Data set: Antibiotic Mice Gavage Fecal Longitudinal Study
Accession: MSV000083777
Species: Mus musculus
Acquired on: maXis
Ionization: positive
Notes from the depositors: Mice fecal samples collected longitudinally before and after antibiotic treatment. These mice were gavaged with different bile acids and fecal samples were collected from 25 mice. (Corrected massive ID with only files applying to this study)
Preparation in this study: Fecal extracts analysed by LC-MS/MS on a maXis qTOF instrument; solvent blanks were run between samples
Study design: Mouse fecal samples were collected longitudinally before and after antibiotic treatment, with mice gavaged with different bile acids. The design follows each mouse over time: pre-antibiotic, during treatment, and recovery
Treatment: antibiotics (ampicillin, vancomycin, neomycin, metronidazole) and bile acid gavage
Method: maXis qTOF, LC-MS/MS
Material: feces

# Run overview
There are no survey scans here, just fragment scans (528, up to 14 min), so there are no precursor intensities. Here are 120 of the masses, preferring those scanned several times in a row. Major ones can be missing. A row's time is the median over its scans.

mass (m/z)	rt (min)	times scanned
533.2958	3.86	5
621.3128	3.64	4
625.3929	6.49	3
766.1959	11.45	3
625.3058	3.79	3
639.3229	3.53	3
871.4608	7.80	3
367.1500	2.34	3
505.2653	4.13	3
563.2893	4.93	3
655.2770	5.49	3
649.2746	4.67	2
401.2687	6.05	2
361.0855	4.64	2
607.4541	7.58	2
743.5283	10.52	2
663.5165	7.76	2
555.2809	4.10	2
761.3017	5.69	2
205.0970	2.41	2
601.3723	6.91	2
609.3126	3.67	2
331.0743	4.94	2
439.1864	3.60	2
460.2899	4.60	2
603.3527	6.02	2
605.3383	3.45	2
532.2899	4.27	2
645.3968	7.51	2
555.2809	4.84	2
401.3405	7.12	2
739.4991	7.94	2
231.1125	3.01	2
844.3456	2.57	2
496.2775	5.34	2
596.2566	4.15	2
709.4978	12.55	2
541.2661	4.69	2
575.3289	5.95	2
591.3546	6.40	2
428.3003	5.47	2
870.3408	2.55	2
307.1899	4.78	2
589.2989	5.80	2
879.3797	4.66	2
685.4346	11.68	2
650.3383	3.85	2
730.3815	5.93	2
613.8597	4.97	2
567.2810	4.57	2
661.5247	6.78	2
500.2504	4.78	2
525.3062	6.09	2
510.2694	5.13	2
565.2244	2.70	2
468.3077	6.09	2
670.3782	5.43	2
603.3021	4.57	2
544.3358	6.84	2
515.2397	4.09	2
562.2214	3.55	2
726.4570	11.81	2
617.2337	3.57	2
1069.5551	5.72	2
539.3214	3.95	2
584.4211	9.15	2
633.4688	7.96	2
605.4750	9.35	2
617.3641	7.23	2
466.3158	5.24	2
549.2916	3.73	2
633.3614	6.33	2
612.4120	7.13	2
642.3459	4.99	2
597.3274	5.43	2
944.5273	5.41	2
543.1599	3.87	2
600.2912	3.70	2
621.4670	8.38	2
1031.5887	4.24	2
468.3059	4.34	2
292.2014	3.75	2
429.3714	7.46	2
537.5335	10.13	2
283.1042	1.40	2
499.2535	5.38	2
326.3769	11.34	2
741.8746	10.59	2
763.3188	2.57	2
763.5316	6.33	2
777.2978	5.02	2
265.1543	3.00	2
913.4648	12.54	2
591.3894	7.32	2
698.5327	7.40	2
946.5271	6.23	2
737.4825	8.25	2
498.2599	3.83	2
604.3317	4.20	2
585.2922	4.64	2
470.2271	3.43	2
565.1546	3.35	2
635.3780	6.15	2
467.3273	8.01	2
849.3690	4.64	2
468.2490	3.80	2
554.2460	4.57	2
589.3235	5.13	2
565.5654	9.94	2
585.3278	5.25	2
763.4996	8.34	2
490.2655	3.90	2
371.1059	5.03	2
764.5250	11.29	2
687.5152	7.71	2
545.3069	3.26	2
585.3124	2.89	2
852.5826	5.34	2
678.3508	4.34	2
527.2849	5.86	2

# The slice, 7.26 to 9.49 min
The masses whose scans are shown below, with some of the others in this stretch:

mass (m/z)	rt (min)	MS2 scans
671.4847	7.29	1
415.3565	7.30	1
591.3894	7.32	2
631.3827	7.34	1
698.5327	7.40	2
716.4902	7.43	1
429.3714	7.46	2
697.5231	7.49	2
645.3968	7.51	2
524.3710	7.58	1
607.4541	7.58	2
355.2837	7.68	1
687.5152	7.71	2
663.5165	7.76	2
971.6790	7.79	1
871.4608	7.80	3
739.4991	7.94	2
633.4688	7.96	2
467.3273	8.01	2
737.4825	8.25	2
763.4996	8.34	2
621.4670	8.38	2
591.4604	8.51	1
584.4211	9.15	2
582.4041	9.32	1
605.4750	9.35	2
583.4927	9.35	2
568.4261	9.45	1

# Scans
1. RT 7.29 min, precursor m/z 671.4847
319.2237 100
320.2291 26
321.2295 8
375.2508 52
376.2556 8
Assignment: Best ion formula, uncertain: C39H68NaO7+.
Peak assignments: 319.2237 = C18H32NaO3+

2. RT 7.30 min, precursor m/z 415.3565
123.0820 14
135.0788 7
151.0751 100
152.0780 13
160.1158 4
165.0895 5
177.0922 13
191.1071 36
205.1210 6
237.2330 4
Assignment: Ranked ion formulas (unconfirmed): C28H47O2+ 0.58. Under C28H47O2+: assigned product ions: 205.1210 C13H17O2+, 191.1071 C12H15O2+, 151.0751 C9H11O2+.

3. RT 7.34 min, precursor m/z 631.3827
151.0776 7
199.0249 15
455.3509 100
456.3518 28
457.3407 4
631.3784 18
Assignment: Best ion formula, uncertain: C34H56NaO9+. A better scan would help confirm this.

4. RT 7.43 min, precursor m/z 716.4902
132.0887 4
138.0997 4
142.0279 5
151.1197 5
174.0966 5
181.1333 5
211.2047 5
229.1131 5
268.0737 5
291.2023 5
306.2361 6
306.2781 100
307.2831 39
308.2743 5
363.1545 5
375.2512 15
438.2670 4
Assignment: Best ion formula, uncertain: C38H71NO9P+. A better scan would help confirm this.
Chance of each structure for C38H70NO9P [M+H]+: CCCCCC=CCC=CCCCCCCCC(=O)NCCOP(=O)(O)OCC(COC(C)=O)OC(=O)CCCCCCCCCCCC, p=0.08; CCCCCC=CCC=CCCCCCCCC(=O)NCCOP(=O)(O)OCC(COC(=O)CC)OC(=O)CCCCCCCCCCC, p=0.08; CCCCCC=CCC=CCCCCCCCC(=O)NCCOP(=O)(O)OCC(COC(=O)CCCCCCCCCCCC)OC(C)=O, p=0.05; CCCCCC=CCC=CCCCCCCCC(=O)NCCOP(=O)(O)OCC(COC(=O)CCCCCCCCCCC)OC(=O)CC, p=0.04; something else, p=0.75
Peak assignments: 211.2047 = C14H27O+; 306.2781 = C20H36NO+; 363.1545 = C16H28O7P+; 375.2512 = C23H35O4+

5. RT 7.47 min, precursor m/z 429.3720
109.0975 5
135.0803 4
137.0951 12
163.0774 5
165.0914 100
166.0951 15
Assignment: Best ion formula, uncertain: C29H49O2+. A better scan would help confirm this.
Peak assignments: 135.0803 = C9H11O+; 137.0951 = C9H13O+; 165.0914 = C10H13O2+

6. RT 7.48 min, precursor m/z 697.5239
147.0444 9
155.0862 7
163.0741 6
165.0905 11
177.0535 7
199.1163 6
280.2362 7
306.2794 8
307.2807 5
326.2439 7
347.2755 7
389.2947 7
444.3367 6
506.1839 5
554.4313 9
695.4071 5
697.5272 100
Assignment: Tentatively the lipid PE-Cer 35:1;O2 (C37H75N2O6P, [M+Na]+). This ion alone may not settle the call.
Peak assignments: 147.0444 = C9H7O2+; 155.0862 = C12H11+; 163.0741 = C10H11O2+; 165.0905 = C10H13O2+; 177.0535 = C10H9O3+; 306.2794 = C20H36NO+; 697.5272 = C37H75N2NaO6P+ (precursor)

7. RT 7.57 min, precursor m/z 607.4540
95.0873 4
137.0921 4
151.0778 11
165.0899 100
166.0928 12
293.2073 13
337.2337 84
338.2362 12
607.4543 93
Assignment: Best ion formula, uncertain: C34H64NaO7+.
Peak assignments: 165.0899 = C10H13O2+; 293.2073 = C16H30NaO3+; 337.2337 = C18H34NaO4+; 607.4543 = C34H64NaO7+ (precursor)

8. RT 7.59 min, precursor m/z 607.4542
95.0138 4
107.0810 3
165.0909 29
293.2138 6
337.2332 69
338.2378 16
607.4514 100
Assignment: Best ion formula, uncertain: C34H64NaO7+. A better scan would help confirm this.
Peak assignments: 165.0909 = C10H13O2+; 337.2332 = C18H34NaO4+; 607.4514 = C34H64NaO7+ (precursor)

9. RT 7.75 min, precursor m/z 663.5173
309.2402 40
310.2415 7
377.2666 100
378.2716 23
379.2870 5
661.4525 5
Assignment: Best ion formula, uncertain: C38H72NaO7+.
Peak assignments: 377.2666 = C21H38NaO4+

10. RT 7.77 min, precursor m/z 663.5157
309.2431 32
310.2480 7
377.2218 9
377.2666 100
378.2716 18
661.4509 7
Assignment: Best ion formula, uncertain: C38H72NaO7+.
Peak assignments: 309.2431 = C19H33O3+; 377.2666 = C21H38NaO4+

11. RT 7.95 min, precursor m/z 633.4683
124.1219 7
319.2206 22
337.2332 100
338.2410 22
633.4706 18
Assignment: Best ion formula, uncertain: C36H66NaO7+.
Chance of each structure for C36H66O7 [M+Na]+: CCCCCC=CCC(O)C(O)CCCCCCCC(=O)OC(CCCCCCCC(=O)O)C(O)CC=CCCCCC (in silico), p=0.06; CCCCCC=CCC(O)C(O)CCCCCCCC(=O)OC(CC=CCCCCC)C(O)CCCCCCCC(=O)O (in silico), p=0.03; CCCCCCC(O)CC=CCCCCCCC(O)C(=O)OC(CCCCCCC=CCC(O)CCCCCC)C(=O)O (in silico), p=0.03; something else, p=0.88
Peak assignments: 337.2332 = C18H34NaO4+; 633.4706 = C36H66NaO7+ (precursor)

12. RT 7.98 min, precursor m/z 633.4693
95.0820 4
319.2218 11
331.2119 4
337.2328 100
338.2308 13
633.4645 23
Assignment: Best ion formula, uncertain: C36H66NaO7+.
Chance of each structure for C36H66O7 [M+Na]+: CCCCCC=CCC(O)C(O)CCCCCCCC(=O)OC(CCCCCCCC(=O)O)C(O)CC=CCCCCC (in silico), p=0.06; CCCCCC=CCC(O)C(O)CCCCCCCC(=O)OC(CC=CCCCCC)C(O)CCCCCCCC(=O)O (in silico), p=0.03; CCCCCCC(O)CC=CCCCCCCC(O)C(=O)OC(CCCCCCC=CCC(O)CCCCCC)C(=O)O (in silico), p=0.03; something else, p=0.88
Peak assignments: 331.2119 = C17H31O6+; 337.2328 = C18H34NaO4+

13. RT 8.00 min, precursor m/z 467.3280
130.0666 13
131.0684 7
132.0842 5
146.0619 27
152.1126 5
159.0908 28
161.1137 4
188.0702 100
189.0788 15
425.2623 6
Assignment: Tentatively the lipid FA 18:2 amide of tryptophan (C29H42N2O3, [M+H]+).
Peak assignments: 159.0908 = C10H11N2+; 188.0702 = C11H10NO2+; 189.0788 = C11H11NO2+•

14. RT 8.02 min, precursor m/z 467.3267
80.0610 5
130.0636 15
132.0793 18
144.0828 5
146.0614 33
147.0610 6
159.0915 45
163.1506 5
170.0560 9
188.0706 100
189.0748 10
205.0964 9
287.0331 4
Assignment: Composition C29H43N2O3+; not identified further. A better scan would help confirm this.
Peak assignments: 159.0915 = C10H11N2+; 188.0706 = C11H10NO2+; 205.0964 = C11H13N2O2+

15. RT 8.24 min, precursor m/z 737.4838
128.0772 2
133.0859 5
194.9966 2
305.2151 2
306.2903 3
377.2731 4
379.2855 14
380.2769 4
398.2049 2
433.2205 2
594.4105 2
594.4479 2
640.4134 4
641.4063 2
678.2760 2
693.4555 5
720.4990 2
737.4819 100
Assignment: Best ion formula, uncertain: C40H66N4NaO7+. This ion alone may not settle the call.
Peak assignments: 305.2151 = C22H27N+•; 306.2903 = C19H36N3+; 377.2731 = C17H37N4O5+; 640.4134 = C36H59NNaO7+; 737.4819 = C40H66N4NaO7+ (precursor)

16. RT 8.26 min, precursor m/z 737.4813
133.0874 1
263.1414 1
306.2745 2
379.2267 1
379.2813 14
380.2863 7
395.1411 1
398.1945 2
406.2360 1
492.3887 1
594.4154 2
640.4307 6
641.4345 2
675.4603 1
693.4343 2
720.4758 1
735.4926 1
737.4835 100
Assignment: Ion C40H66N4NaO7+, likely [M+Na]+ of C40H66N4O7; structure open. This ion alone may not settle the call.
Peak assignments: 379.2267 = C25H31O3+; 693.4343 = C38H60N3NaO7+•; 720.4758 = C40H65N4NaO6+•; 737.4835 = C40H66N4NaO7+ (precursor)

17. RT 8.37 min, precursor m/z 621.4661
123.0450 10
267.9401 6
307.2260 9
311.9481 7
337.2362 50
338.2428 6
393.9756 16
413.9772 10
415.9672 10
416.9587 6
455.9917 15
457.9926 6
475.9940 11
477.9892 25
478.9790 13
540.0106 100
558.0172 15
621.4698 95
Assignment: Best ion formula, uncertain: C35H66NaO7+. A better scan would help confirm this. Some main peaks are unassigned, so the spectrum may be mixed.

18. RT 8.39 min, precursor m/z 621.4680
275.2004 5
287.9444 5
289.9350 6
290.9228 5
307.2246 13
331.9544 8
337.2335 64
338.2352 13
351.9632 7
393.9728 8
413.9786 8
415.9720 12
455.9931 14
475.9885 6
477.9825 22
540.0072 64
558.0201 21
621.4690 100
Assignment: Best ion formula, uncertain: C35H66NaO7+. A better scan would help confirm this.

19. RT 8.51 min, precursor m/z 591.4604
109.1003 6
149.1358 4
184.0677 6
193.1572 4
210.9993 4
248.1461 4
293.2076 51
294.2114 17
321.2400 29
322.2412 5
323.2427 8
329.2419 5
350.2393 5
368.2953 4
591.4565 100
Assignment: Best ion formula, uncertain: C34H64NaO6+. A better scan would help confirm this.
Peak assignments: 109.1003 = C8H13+; 293.2076 = C16H30NaO3+; 591.4565 = C34H64NaO6+ (precursor)

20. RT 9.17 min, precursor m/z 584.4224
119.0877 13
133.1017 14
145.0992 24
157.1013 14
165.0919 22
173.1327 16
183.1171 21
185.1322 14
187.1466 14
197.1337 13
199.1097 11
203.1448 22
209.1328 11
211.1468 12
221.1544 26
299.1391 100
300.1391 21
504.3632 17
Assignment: Low-mass fragments fit 173.1327 C13H17+, 157.1013 C12H13+, 133.1017 C10H13+.

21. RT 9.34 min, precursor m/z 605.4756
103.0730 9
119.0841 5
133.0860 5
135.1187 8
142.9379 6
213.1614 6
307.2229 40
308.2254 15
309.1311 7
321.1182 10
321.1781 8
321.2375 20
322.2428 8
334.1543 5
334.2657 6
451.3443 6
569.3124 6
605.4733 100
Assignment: Best ion formula, uncertain: C35H66NaO6+. A better scan would help confirm this.

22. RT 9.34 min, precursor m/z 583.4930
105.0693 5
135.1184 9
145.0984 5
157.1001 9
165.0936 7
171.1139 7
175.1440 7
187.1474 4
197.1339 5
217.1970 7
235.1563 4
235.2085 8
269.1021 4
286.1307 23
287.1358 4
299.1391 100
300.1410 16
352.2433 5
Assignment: Best ion formula, uncertain: C35H67O6+. This ion alone may not settle the call. Some main peaks are unassigned, so the spectrum may be mixed.

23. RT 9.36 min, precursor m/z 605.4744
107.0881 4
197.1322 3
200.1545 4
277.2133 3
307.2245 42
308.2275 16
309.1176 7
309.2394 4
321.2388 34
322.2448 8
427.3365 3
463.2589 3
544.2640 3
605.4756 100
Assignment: Best ion formula, uncertain: C35H66NaO6+. A better scan would help confirm this.
Peak assignments: 197.1322 = C15H17+; 277.2133 = C16H30NaO2+; 309.2394 = C17H34NaO3+; 321.2388 = C18H34NaO3+; 427.3365 = C23H48NaO5+; 605.4756 = C35H66NaO6+ (precursor)

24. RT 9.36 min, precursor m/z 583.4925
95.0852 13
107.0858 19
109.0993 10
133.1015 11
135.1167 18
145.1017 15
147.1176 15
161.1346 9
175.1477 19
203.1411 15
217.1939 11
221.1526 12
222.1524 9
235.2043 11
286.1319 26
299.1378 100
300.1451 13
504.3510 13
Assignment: Best ion formula, uncertain: C35H67O6+. This ion alone may not settle the call. Some main peaks are unassigned, so the spectrum may be mixed.

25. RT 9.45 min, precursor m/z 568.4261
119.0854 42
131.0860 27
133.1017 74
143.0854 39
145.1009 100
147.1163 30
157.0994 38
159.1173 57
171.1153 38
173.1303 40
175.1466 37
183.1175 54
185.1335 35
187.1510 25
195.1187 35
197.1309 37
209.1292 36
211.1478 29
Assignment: Low-mass fragments fit 159.1173 C12H15+, 147.1163 C11H15+, 145.1009 C11H13+, 143.0854 C11H11+, 133.1017 C10H13+, 131.0860 C10H11+, 119.0854 C9H11+.

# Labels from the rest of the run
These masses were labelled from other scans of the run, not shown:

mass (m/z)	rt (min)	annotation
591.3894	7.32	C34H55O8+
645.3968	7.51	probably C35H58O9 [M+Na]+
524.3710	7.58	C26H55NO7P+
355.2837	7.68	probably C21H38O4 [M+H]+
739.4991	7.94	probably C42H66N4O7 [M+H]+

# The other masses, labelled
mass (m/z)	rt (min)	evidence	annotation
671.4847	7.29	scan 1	tentatively C39H68NaO7+
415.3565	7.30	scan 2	not assigned
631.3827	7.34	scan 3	tentatively C34H56NaO9+
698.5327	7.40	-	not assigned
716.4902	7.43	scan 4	tentatively C38H71NO9P+
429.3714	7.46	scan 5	tentatively C29H49O2+
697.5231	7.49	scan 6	tentatively PE-Cer 35:1;O2, C37H75N2O6P [M+Na]+
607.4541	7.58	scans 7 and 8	tentatively C34H64NaO7+
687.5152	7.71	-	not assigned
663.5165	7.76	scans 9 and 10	tentatively C38H72NaO7+
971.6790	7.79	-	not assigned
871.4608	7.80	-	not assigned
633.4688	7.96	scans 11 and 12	tentatively C36H66NaO7+
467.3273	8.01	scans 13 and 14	tentatively FA 18:2 amide of tryptophan, C29H42N2O3 [M+H]+
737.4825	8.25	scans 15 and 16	probably C40H66N4O7 [M+Na]+
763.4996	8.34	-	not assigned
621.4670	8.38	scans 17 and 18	tentatively C35H66NaO7+ (the spectrum may be mixed)
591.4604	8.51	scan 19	tentatively C34H64NaO6+
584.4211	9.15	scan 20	not assigned
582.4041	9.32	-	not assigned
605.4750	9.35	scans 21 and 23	tentatively C35H66NaO6+
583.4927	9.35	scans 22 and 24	tentatively C35H67O6+ (the spectrum may be mixed)
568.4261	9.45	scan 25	not assigned